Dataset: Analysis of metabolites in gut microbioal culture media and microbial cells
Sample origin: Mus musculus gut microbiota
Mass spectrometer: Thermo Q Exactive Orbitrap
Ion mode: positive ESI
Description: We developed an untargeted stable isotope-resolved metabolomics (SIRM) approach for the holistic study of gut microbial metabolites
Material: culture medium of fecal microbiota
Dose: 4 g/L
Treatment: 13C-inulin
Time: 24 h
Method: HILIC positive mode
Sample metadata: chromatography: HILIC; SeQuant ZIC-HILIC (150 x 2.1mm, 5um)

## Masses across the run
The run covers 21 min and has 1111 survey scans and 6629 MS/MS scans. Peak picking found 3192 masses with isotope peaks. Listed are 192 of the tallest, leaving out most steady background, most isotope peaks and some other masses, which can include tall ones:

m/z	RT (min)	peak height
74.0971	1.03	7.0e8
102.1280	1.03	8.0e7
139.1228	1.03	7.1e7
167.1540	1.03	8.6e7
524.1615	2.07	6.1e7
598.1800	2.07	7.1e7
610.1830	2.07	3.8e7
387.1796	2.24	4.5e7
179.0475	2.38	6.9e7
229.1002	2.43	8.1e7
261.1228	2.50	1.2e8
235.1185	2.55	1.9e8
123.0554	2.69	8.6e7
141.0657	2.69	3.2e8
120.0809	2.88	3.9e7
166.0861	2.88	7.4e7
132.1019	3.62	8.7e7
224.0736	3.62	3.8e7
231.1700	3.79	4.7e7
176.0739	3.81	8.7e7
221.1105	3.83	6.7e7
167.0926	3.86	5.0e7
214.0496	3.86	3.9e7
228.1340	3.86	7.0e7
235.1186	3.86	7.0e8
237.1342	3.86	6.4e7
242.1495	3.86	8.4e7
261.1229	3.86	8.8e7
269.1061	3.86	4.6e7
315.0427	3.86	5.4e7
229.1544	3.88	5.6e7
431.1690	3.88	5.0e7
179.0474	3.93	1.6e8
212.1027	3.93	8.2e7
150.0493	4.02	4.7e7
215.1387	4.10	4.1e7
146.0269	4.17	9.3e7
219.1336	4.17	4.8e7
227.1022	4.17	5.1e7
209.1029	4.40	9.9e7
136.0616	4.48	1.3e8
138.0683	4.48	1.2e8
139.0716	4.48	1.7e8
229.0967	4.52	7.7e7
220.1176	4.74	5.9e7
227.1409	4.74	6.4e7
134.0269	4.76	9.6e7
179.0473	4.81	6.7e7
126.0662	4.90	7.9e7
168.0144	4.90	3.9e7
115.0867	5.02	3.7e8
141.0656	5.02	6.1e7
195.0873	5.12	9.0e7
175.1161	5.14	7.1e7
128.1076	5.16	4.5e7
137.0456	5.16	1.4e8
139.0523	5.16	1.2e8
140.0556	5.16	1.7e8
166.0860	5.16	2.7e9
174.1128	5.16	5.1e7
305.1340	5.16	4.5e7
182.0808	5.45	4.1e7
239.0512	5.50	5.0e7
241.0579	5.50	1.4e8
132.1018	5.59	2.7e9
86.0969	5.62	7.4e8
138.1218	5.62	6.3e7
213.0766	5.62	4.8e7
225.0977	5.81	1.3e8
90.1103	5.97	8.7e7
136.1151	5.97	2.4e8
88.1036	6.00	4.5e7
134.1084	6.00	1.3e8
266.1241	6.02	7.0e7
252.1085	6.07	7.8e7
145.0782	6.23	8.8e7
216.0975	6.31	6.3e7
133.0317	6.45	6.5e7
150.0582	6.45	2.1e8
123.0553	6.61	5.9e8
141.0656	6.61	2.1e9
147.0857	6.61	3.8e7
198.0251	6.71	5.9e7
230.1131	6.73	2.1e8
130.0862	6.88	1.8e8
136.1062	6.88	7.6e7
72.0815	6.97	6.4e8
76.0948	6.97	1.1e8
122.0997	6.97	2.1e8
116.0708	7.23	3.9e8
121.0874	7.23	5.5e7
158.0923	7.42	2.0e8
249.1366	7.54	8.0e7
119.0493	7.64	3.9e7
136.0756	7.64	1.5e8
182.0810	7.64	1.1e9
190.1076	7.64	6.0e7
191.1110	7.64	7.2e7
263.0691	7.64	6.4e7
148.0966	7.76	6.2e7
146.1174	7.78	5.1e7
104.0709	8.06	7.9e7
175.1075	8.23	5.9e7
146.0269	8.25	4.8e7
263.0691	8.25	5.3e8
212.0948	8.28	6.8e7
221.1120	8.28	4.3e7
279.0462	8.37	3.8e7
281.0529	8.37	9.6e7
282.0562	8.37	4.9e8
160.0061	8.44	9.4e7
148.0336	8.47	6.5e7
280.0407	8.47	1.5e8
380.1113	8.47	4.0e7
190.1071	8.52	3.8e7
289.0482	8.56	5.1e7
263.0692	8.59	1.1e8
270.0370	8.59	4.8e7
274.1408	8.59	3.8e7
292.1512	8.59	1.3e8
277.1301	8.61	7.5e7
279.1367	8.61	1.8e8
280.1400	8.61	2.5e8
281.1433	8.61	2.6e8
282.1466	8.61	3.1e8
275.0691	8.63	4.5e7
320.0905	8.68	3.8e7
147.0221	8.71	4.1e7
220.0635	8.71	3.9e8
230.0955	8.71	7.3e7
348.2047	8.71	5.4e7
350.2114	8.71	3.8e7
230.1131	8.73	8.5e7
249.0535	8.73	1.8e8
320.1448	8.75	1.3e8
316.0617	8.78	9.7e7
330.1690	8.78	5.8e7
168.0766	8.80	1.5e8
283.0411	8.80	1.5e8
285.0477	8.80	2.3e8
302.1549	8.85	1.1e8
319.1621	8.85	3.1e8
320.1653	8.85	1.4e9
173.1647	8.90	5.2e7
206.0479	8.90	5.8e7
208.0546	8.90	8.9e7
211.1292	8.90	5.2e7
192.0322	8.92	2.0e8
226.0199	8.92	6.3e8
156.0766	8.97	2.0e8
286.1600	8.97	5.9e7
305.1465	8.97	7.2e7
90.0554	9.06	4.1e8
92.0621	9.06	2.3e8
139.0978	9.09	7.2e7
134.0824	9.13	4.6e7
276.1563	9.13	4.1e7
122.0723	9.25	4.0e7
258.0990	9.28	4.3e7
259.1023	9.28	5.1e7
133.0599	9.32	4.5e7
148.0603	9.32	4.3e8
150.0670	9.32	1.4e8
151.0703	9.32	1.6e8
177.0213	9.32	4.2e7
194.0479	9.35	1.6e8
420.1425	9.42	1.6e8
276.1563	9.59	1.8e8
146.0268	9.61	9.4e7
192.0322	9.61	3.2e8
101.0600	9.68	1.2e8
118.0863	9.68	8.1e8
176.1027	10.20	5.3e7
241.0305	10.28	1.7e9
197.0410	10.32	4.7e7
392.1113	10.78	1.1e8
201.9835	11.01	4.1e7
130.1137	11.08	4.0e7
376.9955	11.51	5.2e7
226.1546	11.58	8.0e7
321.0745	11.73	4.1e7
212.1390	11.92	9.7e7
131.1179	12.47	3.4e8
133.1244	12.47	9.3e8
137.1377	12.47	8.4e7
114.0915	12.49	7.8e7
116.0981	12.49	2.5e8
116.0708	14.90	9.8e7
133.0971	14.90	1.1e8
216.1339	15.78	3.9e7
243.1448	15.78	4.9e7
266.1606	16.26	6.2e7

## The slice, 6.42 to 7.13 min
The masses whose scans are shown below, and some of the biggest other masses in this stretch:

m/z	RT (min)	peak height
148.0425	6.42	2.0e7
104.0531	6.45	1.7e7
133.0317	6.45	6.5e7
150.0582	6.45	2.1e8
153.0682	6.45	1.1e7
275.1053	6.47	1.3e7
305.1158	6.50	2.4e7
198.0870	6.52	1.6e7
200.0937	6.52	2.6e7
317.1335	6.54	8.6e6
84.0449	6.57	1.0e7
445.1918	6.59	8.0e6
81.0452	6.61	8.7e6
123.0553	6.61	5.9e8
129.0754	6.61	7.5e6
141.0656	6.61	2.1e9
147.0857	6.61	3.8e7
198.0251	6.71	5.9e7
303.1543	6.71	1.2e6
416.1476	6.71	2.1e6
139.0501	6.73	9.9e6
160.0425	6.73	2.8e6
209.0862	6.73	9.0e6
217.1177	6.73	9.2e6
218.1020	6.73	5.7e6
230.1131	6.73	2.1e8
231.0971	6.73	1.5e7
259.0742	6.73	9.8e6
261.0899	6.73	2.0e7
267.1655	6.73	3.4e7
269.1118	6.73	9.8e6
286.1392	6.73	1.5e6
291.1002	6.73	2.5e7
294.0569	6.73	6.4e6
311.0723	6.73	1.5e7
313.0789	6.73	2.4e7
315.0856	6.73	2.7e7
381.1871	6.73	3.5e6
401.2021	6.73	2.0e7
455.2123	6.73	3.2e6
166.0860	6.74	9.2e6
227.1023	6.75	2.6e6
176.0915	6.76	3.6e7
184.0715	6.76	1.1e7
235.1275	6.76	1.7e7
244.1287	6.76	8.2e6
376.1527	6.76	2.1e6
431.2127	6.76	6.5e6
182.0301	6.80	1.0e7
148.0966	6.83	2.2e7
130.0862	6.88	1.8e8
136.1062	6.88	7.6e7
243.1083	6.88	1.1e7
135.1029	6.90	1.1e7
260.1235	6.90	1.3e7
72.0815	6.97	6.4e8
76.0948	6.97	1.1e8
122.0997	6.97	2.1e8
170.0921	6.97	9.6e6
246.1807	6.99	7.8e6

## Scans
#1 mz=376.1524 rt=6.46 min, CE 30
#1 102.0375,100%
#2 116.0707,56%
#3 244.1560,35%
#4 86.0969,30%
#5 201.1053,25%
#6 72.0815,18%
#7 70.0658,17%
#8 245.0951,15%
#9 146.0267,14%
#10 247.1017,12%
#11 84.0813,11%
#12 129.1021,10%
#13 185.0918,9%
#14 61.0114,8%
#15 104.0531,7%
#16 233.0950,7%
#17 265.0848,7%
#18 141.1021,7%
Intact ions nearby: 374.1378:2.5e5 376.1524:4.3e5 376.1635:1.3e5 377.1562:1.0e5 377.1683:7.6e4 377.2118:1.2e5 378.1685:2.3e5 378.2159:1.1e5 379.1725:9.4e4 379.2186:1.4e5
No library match. No confident formula. Fragments with one fitting formula: 141.1021 C7H13N2O+, 129.1021 C6H13N2O+, 116.0707 C5H10NO2+, 86.0969 C5H12N+, 84.0813 C5H10N+, 72.0815 C4H10N+, 70.0658 C4H8N+.

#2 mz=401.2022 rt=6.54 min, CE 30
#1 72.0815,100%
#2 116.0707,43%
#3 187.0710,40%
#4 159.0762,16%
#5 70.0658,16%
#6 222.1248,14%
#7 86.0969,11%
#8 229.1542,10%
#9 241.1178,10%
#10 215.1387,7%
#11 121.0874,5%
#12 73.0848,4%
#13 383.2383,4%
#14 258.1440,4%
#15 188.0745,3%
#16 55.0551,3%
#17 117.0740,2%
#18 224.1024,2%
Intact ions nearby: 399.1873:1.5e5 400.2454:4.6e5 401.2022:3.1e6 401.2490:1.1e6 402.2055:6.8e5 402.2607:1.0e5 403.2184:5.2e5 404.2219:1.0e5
Ion C17H29N4O7+, likely [M+H]+ of C17H28N4O7; structure open.
Fragment ions:
  70.0658 = C4H8N+
  72.0815 = C4H10N+
  86.0969 = C5H12N+
  116.0707 = C5H10NO2+
  159.0762 = C6H11N2O3+
  187.0710 = C7H11N2O4+
  215.1387 = C10H19N2O3+ loss of C7H10N2O4
  229.1542 = C11H21N2O3+ loss of C6H8N2O4
  241.1178 = C11H17N2O4+ loss of C6H12N2O3

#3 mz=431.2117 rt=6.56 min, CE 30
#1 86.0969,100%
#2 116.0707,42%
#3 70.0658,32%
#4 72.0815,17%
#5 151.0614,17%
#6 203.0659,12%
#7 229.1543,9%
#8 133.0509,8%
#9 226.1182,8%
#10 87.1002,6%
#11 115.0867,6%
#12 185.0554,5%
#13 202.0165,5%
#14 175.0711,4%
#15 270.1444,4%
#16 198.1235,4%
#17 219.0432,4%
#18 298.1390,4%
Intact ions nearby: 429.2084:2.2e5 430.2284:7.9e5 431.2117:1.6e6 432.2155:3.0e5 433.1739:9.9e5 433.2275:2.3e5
Ion C18H31N4O8+, likely [M+H]+ of C18H30N4O8; structure open. This scan alone may not settle the call.
Fragment ions:
  70.0658 = C4H8N+
  72.0815 = C4H10N+
  86.0969 = C5H12N+
  115.0867 = C5H11N2O+
  116.0707 = C5H10NO2+
  133.0509 = C6H5N4+
  151.0614 = C6H7N4O+
  175.0711 = C6H11N2O4+
  185.0554 = C7H9N2O4+
  203.0659 = C7H11N2O5+
  226.1182 = C10H16N3O3+
  229.1543 = C11H21N2O3+
  270.1444 = C12H20N3O4+ loss of C6H11NO4
Ranked candidates for C18H30N4O8 [M+H]+:
  CC(C)CC(NC(=O)C(CC(=O)O)NC(=O)C(N)CO)C(=O)N1CCCC1C(=O)O (in silico): 0.08
  CCC(C)C(NC(=O)C(CC(=O)O)NC(=O)C(N)CO)C(=O)N1CCCC1C(=O)O (in silico): 0.03
  other: 0.89

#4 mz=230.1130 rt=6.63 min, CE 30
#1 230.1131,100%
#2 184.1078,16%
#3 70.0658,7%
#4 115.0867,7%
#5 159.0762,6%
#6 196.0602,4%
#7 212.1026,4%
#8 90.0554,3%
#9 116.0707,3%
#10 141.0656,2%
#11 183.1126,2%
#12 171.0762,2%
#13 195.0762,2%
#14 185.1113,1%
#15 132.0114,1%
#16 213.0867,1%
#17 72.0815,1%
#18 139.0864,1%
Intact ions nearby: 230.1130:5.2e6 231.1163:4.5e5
The ion is C9H16N3O4+.
Fragment ions:
  70.0658 = C4H8N+ loss of C5H8N2O4
  72.0815 = C4H10N+ loss of C5H6N2O4
  90.0554 = C3H8NO2+ loss of C6H8N2O2
  115.0867 = C5H11N2O+ loss of C4H5NO3
  116.0707 = C5H10NO2+ loss of C4H6N2O2
  139.0864 = C7H11N2O+ loss of C2H5NO3
  141.0656 = C6H9N2O2+ loss of C3H7NO2
  159.0762 = C6H11N2O3+ loss of C3H5NO
  171.0762 = C7H11N2O3+ loss of C2H5NO
  184.1078 = C8H14N3O2+ loss of CH2O2
  195.0762 = C9H11N2O3+ loss of H2O + NH3
  212.1026 = C9H14N3O3+ loss of H2O
  213.0867 = C9H13N2O4+ loss of NH3
  230.1131 = C9H16N3O4+ precursor

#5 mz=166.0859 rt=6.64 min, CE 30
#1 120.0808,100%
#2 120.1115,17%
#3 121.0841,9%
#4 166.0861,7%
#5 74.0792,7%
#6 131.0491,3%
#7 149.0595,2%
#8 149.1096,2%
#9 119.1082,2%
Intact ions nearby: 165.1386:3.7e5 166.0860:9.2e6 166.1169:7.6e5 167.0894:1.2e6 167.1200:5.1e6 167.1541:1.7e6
Level 2: Phenylalanine | C9H11NO2 | [M+H]+ | NC(Cc1ccccc1)C(=O)O.
Fragment ions:
  120.0808 = C8H10N+ loss of CH2O2
  131.0491 = C9H7O+ loss of H2O + NH3
  149.0595 = C9H9O2+ loss of NH3
  166.0861 = C9H12NO2+ precursor

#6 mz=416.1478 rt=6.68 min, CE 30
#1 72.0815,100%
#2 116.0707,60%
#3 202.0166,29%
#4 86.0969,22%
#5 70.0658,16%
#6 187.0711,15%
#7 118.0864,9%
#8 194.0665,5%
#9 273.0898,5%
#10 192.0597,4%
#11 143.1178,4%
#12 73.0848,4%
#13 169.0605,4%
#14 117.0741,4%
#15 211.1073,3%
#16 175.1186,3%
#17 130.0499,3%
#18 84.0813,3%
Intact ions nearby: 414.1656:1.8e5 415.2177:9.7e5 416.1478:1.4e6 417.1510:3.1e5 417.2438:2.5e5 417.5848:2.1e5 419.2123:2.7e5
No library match. Tentative formulas, best first: C17H26N3O7S+, score 0.43. Fragments with one fitting formula: 118.0864 C5H12NO2+, 116.0707 C5H10NO2+, 86.0969 C5H12N+, 72.0815 C4H10N+, 70.0658 C4H8N+.

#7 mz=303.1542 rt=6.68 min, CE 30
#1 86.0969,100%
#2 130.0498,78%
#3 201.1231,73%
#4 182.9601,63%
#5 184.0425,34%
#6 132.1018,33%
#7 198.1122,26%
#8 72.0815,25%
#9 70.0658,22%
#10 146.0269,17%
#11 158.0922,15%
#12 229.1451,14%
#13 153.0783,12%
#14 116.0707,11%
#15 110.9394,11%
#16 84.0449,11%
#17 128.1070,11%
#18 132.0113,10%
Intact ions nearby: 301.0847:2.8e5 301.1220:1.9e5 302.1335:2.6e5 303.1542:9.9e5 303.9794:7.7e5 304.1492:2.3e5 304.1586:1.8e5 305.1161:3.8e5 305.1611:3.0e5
Ion formula probably C13H23N2O6+.
Fragment ions:
  70.0658 = C4H8N+
  72.0815 = C4H10N+
  84.0449 = C4H6NO+
  86.0969 = C5H12N+
  116.0707 = C5H10NO2+ loss of C8H13NO4
  128.1070 = C7H14NO+ loss of C6H9NO5
  130.0498 = C5H8NO3+ loss of C8H15NO3
  132.1018 = C6H14NO2+ loss of C7H9NO4
  153.0783 = C8H11NO2+•
  198.1122 = C10H16NO3+ loss of C3H7NO3
  201.1231 = C9H17N2O3+ loss of C4H6O3
Ranked candidates for C13H22N2O6 [M+H]+:
  CC(=O)NC(CCC(=O)NC(CC(C)C)C(=O)O)C(=O)O (in silico): 0.07
  CC(=O)NC(CC(C)C)C(=O)NC(CCC(=O)O)C(=O)O (in silico): 0.04
  CC(=O)NC(CCC(=O)O)C(=O)NC(CC(C)C)C(=O)O (in silico): 0.03
  other: 0.86

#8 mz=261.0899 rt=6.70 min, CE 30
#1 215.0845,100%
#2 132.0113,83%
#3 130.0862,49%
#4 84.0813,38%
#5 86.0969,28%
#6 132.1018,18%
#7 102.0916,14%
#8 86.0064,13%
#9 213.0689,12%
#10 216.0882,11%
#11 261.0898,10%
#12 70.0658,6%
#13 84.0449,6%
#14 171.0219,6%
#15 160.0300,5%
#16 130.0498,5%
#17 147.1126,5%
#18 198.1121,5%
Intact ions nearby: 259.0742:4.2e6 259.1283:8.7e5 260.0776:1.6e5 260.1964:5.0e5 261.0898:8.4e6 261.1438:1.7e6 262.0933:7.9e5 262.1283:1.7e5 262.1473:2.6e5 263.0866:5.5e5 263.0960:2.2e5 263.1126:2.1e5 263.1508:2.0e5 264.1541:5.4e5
Ion C10H17N2O4S+, likely [M+H]+ of C10H16N2O4S; structure open.
Fragment ions:
  70.0658 = C4H8N+ loss of C6H9NO4S
  84.0449 = C4H6NO+ loss of C6H11NO3S
  84.0813 = C5H10N+ loss of C5H7NO4S
  86.0064 = C3H4NS+ loss of C7H13NO4
  86.0969 = C5H12N+ loss of C5H5NO4S
  102.0916 = C5H12NO+ loss of C5H5NO3S
  130.0498 = C5H8NO3+ loss of C5H9NOS
  130.0862 = C6H12NO2+ loss of C4H5NO2S
  132.0113 = C4H6NO2S+ loss of C6H11NO2
  132.1018 = C6H14NO2+ loss of C4H3NO2S
  147.1126 = C6H15N2O2+ loss of C4H2O2S
  171.0219 = C6H7N2O2S+ loss of C4H10O2
  198.1121 = C10H16NO3+ loss of HNOS
  213.0689 = C9H13N2O2S+ loss of CH4O2
  215.0845 = C9H15N2O2S+ loss of CH2O2
  261.0898 = C10H17N2O4S+ precursor

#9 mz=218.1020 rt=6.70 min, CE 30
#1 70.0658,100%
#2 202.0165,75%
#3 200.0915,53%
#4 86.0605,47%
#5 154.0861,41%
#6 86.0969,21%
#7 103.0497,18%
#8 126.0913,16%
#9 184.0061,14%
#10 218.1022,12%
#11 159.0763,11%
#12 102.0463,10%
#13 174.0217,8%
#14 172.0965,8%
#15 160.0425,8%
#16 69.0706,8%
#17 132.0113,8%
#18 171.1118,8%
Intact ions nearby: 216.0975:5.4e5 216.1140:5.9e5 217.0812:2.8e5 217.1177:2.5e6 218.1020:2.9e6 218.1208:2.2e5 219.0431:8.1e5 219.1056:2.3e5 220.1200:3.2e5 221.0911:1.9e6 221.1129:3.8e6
Ion C9H16NO5+, likely [M+H]+ of C9H15NO5; structure open.
Fragment ions:
  69.0706 = C5H9+ loss of C4H7NO5
  70.0658 = C4H8N+ loss of C5H8O5
  86.0605 = C4H8NO+ loss of C5H8O4
  86.0969 = C5H12N+ loss of C4H4O5
  126.0913 = C7H12NO+ loss of C2H4O4
  154.0861 = C8H12NO2+ loss of CH2O2 + H2O
  172.0965 = C8H14NO3+ loss of CH2O2
  200.0915 = C9H14NO4+ loss of H2O
  218.1022 = C9H16NO5+ precursor

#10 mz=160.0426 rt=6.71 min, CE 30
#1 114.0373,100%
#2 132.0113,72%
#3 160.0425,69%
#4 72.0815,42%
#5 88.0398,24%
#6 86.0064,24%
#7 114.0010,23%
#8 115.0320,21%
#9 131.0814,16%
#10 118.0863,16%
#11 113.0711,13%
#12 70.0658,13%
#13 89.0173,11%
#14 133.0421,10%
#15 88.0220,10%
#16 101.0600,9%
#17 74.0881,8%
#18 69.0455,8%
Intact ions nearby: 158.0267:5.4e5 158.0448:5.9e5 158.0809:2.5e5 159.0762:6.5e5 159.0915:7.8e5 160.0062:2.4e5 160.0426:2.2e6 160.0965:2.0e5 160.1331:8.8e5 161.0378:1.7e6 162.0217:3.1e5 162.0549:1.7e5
The ion is C6H10NO2S+.
Fragment ions:
  70.0658 = C4H8N+ loss of C2H2O2S
  72.0815 = C4H10N+ loss of C2O2S
  86.0064 = C3H4NS+ loss of C3H6O2
  88.0220 = C3H6NS+ loss of C3H4O2
  88.0398 = C3H6NO2+ loss of C3H4S
  101.0600 = C5H9O2+ loss of CHNS
  114.0010 = C4H4NOS+ loss of C2H6O
  114.0373 = C5H8NS+ loss of CH2O2
  132.0113 = C4H6NO2S+ loss of C2H4
  160.0425 = C6H10NO2S+ precursor

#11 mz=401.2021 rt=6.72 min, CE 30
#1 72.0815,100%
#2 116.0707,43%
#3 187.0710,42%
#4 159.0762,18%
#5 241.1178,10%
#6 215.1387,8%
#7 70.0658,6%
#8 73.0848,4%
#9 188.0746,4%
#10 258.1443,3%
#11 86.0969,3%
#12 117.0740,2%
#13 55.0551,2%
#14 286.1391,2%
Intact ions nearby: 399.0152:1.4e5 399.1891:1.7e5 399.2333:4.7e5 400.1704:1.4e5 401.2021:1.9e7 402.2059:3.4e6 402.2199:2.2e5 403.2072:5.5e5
Ion C17H29N4O7+, likely [M+H]+ of C17H28N4O7; structure open.
Fragment ions:
  70.0658 = C4H8N+
  72.0815 = C4H10N+
  116.0707 = C5H10NO2+
  159.0762 = C6H11N2O3+
  187.0710 = C7H11N2O4+
  215.1387 = C10H19N2O3+ loss of C7H10N2O4
  241.1178 = C11H17N2O4+ loss of C6H12N2O3

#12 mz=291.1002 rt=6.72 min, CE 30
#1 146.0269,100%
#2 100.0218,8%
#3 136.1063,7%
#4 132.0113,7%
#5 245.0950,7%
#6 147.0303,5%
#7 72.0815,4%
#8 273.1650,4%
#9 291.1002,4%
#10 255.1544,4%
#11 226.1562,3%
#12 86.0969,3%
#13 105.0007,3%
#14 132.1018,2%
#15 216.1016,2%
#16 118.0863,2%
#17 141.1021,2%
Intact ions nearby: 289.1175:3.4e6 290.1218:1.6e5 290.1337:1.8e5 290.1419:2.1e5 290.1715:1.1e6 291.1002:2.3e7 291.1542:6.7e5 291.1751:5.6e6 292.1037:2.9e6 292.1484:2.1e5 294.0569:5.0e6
Ion C11H19N2O5S+, likely [M+H]+ of C11H18N2O5S; structure open.
Fragment ions:
  72.0815 = C4H10N+
  100.0218 = C4H6NS+ loss of C7H13NO5
  132.0113 = C4H6NO2S+ loss of C7H13NO3
  146.0269 = C5H8NO2S+ loss of C6H11NO3
  245.0950 = C10H17N2O3S+ loss of CH2O2
  291.1002 = C11H19N2O5S+ precursor
Ranked candidates for C11H18N2O5S [M+H]+:
  CC(C)C(NC(=O)C1CSCC(C(=O)O)N1)C(=O)O (in silico): 0.09
  CC(C)C(NC(=O)C1(C)NC(C(=O)O)CS1)C(=O)O (in silico): 0.08
  other: 0.83

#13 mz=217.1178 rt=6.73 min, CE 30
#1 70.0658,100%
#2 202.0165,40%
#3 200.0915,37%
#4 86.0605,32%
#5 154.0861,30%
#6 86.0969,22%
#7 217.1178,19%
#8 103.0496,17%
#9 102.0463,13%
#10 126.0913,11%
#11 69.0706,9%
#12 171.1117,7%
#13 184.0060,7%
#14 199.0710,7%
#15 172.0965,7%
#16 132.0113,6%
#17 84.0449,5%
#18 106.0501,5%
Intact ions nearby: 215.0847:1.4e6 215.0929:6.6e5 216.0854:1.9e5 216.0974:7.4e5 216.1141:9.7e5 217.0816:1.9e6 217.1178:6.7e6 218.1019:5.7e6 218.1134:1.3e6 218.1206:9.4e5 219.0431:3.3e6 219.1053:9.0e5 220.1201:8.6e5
Ion C9H17N2O4+, likely [M+H]+ of C9H16N2O4; structure open.
Fragment ions:
  69.0706 = C5H9+ loss of C4H8N2O4
  70.0658 = C4H8N+ loss of C5H9NO4
  84.0449 = C4H6NO+ loss of C5H11NO3
  86.0605 = C4H8NO+ loss of C5H9NO3
  86.0969 = C5H12N+ loss of C4H5NO4
  102.0463 = C8H6+•
  103.0496 = C3H7N2O2+ loss of C6H10O2
  106.0501 = C3H8NO3+ loss of C6H9NO
  126.0913 = C7H12NO+ loss of C2H5NO3
  154.0861 = C8H12NO2+ loss of CH5NO2
  172.0965 = C8H14NO3+ loss of CH3NO
  200.0915 = C9H14NO4+ loss of NH3
  217.1178 = C9H17N2O4+ precursor

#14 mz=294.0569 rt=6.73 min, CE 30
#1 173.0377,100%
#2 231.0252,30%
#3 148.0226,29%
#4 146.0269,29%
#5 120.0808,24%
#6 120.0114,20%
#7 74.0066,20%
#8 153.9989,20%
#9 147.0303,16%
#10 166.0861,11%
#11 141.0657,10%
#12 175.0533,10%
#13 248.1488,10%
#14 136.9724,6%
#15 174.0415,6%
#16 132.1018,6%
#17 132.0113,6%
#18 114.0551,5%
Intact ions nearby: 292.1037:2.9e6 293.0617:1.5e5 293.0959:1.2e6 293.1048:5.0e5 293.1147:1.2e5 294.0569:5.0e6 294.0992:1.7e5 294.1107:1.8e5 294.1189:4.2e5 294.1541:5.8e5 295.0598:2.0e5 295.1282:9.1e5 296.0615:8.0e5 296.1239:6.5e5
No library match. Tentative formulas, best first: C9H16N3O4S2+, score 0.77. If right, neutral C9H15N3O4S2, [M+H]+. If C9H16N3O4S2+: fragment formulas: 231.0252 C8H11N2O2S2+, 175.0533 C6H11N2O2S+, 173.0377 C6H9N2O2S+, 153.9989 C3H8NO2S2+, 148.0226 C8H6NS+, 147.0303 C6H11S2+, 146.0269 C5H8NO2S+, 141.0657 C6H9N2O2+, 136.9724 C3H5O2S2+, 132.1018 C6H14NO2+, 132.0113 C4H6NO2S+, 120.0808 C8H10N+, 120.0114 C3H6NO2S+, 114.0551 C5H8NO2+, 74.0066 C2H4NS+.

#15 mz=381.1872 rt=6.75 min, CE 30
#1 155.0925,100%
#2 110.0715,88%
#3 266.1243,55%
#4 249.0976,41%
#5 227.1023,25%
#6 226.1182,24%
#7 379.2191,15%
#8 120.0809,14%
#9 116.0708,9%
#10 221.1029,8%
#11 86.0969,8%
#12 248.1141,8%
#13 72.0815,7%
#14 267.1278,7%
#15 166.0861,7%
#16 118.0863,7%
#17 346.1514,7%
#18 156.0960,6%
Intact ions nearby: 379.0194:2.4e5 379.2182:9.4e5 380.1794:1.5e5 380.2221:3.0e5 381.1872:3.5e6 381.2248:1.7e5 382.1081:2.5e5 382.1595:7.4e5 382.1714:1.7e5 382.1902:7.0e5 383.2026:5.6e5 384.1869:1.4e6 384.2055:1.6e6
Ion C16H25N6O5+, likely [M+H]+ of C16H24N6O5; structure open.
Fragment ions:
  72.0815 = C4H10N+
  86.0969 = C5H12N+
  110.0715 = C5H8N3+
  116.0708 = C5H10NO2+
  118.0863 = C5H12NO2+
  120.0809 = C8H10N+
  155.0925 = C6H11N4O+
  166.0861 = C9H12NO2+
  221.1029 = C10H13N4O2+ loss of C6H12N2O3
  226.1182 = C10H16N3O3+ loss of C6H9N3O2
  227.1023 = C10H15N2O4+ loss of C6H10N4O
  248.1141 = C11H14N5O2+ loss of C5H11NO3
  249.0976 = C11H13N4O3+ loss of C5H12N2O2
  266.1243 = C11H16N5O3+ loss of C5H9NO2
  346.1514 = C16H20N5O4+ loss of H2O + NH3
Ranked candidates for C16H24N6O5 [M+H]+:
  NC(=O)CCC(NC(=O)C(N)Cc1cnc[nH]1)C(=O)N1CCCC1C(=O)O: 0.43
  other: 0.57

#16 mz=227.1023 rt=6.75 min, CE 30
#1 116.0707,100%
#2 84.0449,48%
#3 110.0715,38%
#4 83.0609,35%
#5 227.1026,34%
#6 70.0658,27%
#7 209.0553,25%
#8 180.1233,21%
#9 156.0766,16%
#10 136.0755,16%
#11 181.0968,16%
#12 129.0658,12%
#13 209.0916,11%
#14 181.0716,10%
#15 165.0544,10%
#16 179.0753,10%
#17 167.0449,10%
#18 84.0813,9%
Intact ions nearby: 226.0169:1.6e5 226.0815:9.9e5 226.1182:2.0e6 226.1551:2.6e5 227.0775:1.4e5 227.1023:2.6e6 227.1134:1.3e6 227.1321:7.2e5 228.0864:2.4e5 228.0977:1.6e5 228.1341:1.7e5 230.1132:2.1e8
The ion is C10H15N2O4+. Class: Carboxylic acids and derivatives.
Fragment ions:
  70.0658 = C4H8N+ loss of C6H7NO4
  83.0609 = C4H7N2+ loss of C6H8O4
  84.0449 = C4H6NO+ loss of C6H9NO3
  84.0813 = C5H10N+ loss of C5H5NO4
  116.0707 = C5H10NO2+ loss of C5H5NO2
  129.0658 = C5H9N2O2+ loss of C5H6O2
  136.0755 = C8H10NO+ loss of C2H5NO3
  165.0544 = C9H9O3+ loss of CH6N2O
  167.0449 = C7H7N2O3+ loss of C3H8O
  181.0968 = C9H13N2O2+ loss of CH2O2
  209.0916 = C10H13N2O3+ loss of H2O
  227.1026 = C10H15N2O4+ precursor

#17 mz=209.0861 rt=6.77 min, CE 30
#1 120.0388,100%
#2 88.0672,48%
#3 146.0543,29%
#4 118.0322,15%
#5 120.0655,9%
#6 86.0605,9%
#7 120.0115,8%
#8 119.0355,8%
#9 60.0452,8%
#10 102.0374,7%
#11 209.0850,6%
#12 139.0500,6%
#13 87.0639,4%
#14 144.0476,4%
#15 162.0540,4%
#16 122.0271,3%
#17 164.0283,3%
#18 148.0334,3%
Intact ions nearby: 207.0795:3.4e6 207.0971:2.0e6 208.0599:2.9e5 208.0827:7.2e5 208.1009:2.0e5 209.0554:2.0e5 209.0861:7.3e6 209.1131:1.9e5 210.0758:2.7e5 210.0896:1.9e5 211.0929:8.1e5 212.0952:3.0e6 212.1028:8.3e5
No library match. No confident formula. Fragments with one fitting formula: 119.0355 C5H3N4+.

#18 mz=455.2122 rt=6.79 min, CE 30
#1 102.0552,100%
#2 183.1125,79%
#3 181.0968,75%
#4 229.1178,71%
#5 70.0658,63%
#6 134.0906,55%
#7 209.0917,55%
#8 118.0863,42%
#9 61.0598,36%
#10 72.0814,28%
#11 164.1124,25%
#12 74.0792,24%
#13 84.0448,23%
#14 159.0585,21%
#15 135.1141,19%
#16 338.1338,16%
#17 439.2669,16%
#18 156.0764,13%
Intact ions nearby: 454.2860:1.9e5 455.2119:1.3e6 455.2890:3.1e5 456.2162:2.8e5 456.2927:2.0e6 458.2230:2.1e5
Ion C20H31N4O8+, likely [M+H]+ of C20H30N4O8; structure open.
Fragment ions:
  70.0658 = C4H8N+
  72.0814 = C4H10N+
  84.0448 = C4H6NO+
  102.0552 = C4H8NO2+
  118.0863 = C5H12NO2+
  156.0764 = C6H10N3O2+
  181.0968 = C9H13N2O2+
  183.1125 = C9H15N2O2+
  209.0917 = C10H13N2O3+
  229.1178 = C10H17N2O4+
  338.1338 = C15H20N3O6+ loss of C5H11NO2
Ranked candidates for C20H32N4O9 [M+H-H2O]+:
  CC(C)C(NC(=O)C(CCC(=O)O)NC(=O)C1CCCN1C(=O)C(N)CCC(=O)O)C(=O)O (in silico): 0.10
  other: 0.90

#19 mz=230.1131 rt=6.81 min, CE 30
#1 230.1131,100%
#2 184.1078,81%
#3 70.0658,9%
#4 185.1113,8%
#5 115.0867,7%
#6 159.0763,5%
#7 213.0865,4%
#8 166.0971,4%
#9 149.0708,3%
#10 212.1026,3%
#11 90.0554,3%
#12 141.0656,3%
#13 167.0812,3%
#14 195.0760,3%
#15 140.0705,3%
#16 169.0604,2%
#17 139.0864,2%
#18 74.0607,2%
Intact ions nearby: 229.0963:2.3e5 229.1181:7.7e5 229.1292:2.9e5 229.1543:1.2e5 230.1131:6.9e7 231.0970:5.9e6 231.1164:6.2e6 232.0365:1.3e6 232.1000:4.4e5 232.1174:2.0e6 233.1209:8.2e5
The ion is C9H16N3O4+.
Fragment ions:
  70.0658 = C4H8N+ loss of C5H8N2O4
  115.0867 = C5H11N2O+ loss of C4H5NO3
  159.0763 = C6H11N2O3+ loss of C3H5NO
  166.0971 = C8H12N3O+ loss of CH2O2 + H2O
  184.1078 = C8H14N3O2+ loss of CH2O2
  213.0865 = C9H13N2O4+ loss of NH3
  230.1131 = C9H16N3O4+ precursor

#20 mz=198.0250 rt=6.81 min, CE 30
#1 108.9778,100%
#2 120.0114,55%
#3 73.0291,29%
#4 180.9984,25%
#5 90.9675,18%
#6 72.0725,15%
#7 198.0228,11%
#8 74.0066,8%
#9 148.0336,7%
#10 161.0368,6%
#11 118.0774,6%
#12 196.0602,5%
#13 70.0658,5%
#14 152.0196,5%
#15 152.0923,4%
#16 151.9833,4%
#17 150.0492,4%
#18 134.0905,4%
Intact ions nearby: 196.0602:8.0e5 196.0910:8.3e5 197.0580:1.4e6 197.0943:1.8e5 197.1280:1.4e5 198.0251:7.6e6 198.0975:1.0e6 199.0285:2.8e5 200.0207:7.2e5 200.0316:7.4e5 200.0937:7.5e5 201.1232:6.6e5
Ion C5H12NO3S2+, likely [M+H]+ of C5H11NO3S2; structure open.
Fragment ions:
  70.0658 = C4H8N+ loss of CH4O3S2
  73.0291 = C3H5O2+ loss of C2H7NOS2
  74.0066 = C2H4NS+ loss of C3H8O3S
  90.9675 = C2H3S2+ loss of C3H9NO3
  108.9778 = C2H5OS2+ loss of C3H7NO2
  120.0114 = C3H6NO2S+ loss of C2H6OS
  151.9833 = C3H6NO2S2+ loss of C2H6O
  152.0196 = C4H10NOS2+ loss of CH2O2
  180.9984 = C5H9O3S2+ loss of NH3
Ranked candidates for C5H11NO3S2 [M+H]+:
  S-(2-Hydroxyethylmercapto)-cysteine, NC(CSSCCO)C(=O)O: 0.48
  CC(O)SSCC(N)C(=O)O (in silico): 0.03
  other: 0.49

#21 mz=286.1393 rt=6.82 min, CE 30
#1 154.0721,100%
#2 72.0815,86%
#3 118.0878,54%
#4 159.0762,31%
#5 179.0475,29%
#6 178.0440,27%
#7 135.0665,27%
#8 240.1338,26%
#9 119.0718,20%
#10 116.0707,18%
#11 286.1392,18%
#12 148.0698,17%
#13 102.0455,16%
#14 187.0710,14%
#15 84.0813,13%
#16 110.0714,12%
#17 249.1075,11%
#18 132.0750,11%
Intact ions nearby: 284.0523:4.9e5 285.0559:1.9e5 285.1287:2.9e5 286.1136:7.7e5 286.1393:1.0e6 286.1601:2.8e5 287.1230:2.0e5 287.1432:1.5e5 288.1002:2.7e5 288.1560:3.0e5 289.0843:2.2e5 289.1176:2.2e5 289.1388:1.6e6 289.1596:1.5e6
Ion formula probably C12H20N3O5+. The call may need more than this one scan. The spectrum may be mixed.

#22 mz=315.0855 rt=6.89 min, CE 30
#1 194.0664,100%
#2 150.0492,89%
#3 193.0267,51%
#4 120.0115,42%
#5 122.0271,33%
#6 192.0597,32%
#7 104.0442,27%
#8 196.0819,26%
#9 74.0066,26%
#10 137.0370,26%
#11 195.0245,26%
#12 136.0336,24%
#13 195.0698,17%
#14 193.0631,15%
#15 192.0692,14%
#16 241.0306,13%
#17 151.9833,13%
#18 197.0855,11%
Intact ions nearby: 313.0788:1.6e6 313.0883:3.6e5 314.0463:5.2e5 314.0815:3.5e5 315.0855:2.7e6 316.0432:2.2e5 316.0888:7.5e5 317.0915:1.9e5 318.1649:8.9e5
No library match. No confident formula.

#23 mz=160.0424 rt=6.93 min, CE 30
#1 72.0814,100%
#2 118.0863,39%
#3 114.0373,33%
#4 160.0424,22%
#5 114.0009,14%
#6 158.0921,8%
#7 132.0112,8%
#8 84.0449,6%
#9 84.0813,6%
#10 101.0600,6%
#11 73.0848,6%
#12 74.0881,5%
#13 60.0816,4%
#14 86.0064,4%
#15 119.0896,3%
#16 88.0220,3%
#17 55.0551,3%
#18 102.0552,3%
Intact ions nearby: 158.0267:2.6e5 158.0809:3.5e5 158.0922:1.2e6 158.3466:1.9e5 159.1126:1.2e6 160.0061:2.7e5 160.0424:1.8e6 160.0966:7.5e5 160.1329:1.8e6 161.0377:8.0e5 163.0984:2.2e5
Ion C6H10NO2S+, likely [M+H]+ of C6H9NO2S; structure open. Class: Carboxylic acids and derivatives. The spectrum may be mixed.
Fragment ions:
  60.0816 = C3H10N+ loss of C3O2S
  72.0814 = C4H10N+ loss of C2O2S
  84.0449 = C4H6NO+ loss of C2H4OS
  84.0813 = C5H10N+ loss of CO2S
  86.0064 = C3H4NS+ loss of C3H6O2
  101.0600 = C5H9O2+ loss of CHNS
  114.0009 = C4H4NOS+ loss of C2H6O
  114.0373 = C5H8NS+ loss of CH2O2
  132.0112 = C4H6NO2S+ loss of C2H4
  160.0424 = C6H10NO2S+ precursor

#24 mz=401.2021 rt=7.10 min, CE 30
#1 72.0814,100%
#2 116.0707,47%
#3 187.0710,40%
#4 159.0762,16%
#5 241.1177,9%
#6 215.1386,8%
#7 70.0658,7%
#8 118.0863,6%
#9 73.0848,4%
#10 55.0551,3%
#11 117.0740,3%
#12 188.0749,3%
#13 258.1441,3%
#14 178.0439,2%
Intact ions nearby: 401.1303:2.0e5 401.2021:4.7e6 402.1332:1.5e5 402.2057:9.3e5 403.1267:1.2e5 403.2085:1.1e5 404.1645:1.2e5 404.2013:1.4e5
Ion C17H29N4O7+, likely [M+H]+ of C17H28N4O7; structure open.
Fragment ions:
  70.0658 = C4H8N+
  72.0814 = C4H10N+
  116.0707 = C5H10NO2+
  118.0863 = C5H12NO2+
  159.0762 = C6H11N2O3+
  187.0710 = C7H11N2O4+
  215.1386 = C10H19N2O3+ loss of C7H10N2O4
  241.1177 = C11H17N2O4+ loss of C6H12N2O3

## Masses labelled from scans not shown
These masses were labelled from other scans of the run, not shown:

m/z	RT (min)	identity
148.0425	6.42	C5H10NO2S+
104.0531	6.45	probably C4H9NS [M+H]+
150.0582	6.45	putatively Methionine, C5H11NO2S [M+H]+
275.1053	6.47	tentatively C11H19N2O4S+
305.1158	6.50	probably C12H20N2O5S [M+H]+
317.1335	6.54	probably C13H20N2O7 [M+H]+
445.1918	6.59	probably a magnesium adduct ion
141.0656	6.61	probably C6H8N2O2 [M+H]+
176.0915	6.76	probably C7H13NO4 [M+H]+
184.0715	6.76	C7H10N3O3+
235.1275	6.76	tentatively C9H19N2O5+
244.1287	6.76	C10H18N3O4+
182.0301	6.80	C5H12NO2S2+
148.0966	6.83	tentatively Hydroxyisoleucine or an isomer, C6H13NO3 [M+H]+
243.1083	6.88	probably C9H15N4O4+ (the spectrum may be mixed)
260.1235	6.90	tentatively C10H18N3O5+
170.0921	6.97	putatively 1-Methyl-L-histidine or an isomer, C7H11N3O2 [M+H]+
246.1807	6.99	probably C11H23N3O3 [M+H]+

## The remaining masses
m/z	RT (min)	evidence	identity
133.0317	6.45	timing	probably [M+H-NH3]+ of the molecule that gives 150.0582 (putatively Methionine)
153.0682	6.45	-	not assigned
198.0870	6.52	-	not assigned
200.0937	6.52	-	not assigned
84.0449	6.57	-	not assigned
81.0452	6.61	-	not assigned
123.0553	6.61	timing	probably [M+H-H2O]+ of the molecule that gives 141.0656 (C6H8N2O2)
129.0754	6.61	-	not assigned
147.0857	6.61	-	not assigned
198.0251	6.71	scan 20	probably C5H11NO3S2 [M+H]+
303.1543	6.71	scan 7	tentatively C13H23N2O6+
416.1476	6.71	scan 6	not assigned
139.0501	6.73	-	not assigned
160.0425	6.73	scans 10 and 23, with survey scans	probably an isotope peak of 158.0447, and not the ion that its scan alone suggests
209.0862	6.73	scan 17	not assigned
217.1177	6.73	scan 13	probably C9H16N2O4 [M+H]+
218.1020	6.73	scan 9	probably C9H15NO5 [M+H]+
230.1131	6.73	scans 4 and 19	C9H16N3O4+
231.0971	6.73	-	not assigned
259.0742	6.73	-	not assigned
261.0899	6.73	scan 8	probably C10H16N2O4S [M+H]+
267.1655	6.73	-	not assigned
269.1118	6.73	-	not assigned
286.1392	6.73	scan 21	tentatively C12H20N3O5+ (the spectrum may be mixed)
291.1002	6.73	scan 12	probably C11H18N2O5S [M+H]+
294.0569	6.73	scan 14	not assigned
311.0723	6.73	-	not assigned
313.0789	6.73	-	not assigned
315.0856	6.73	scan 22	not assigned
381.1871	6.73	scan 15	probably C16H24N6O5 [M+H]+
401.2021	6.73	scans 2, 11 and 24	probably C17H28N4O7 [M+H]+
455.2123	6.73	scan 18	probably C20H30N4O8 [M+H]+
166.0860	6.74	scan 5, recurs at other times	putatively Phenylalanine, C9H11NO2 [M+H]+ (perhaps background, or a peak's tail)
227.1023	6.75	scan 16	C10H15N2O4+
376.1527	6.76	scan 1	not assigned
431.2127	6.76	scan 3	probably C18H30N4O8 [M+H]+
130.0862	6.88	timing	probably [M+H-H2O]+ of the molecule that gives 148.0966 (tentatively Hydroxyisoleucine or an isomer)
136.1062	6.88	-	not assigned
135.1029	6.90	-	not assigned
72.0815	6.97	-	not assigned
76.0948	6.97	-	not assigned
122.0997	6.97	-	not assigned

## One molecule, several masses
- At 6.45 min, 2 masses probably come from one molecule, putatively Methionine (C5H11NO2S): 150.0582 [M+H]+ and 133.0317 [M+H-NH3]+.
- At 6.61 min, 2 masses probably come from one molecule, C6H8N2O2: 141.0656 [M+H]+ and 123.0553 [M+H-H2O]+.
- At 6.83 min, 2 masses probably come from one molecule, tentatively Hydroxyisoleucine or an isomer (C6H13NO3): 148.0966 [M+H]+ and 130.0862 [M+H-H2O]+.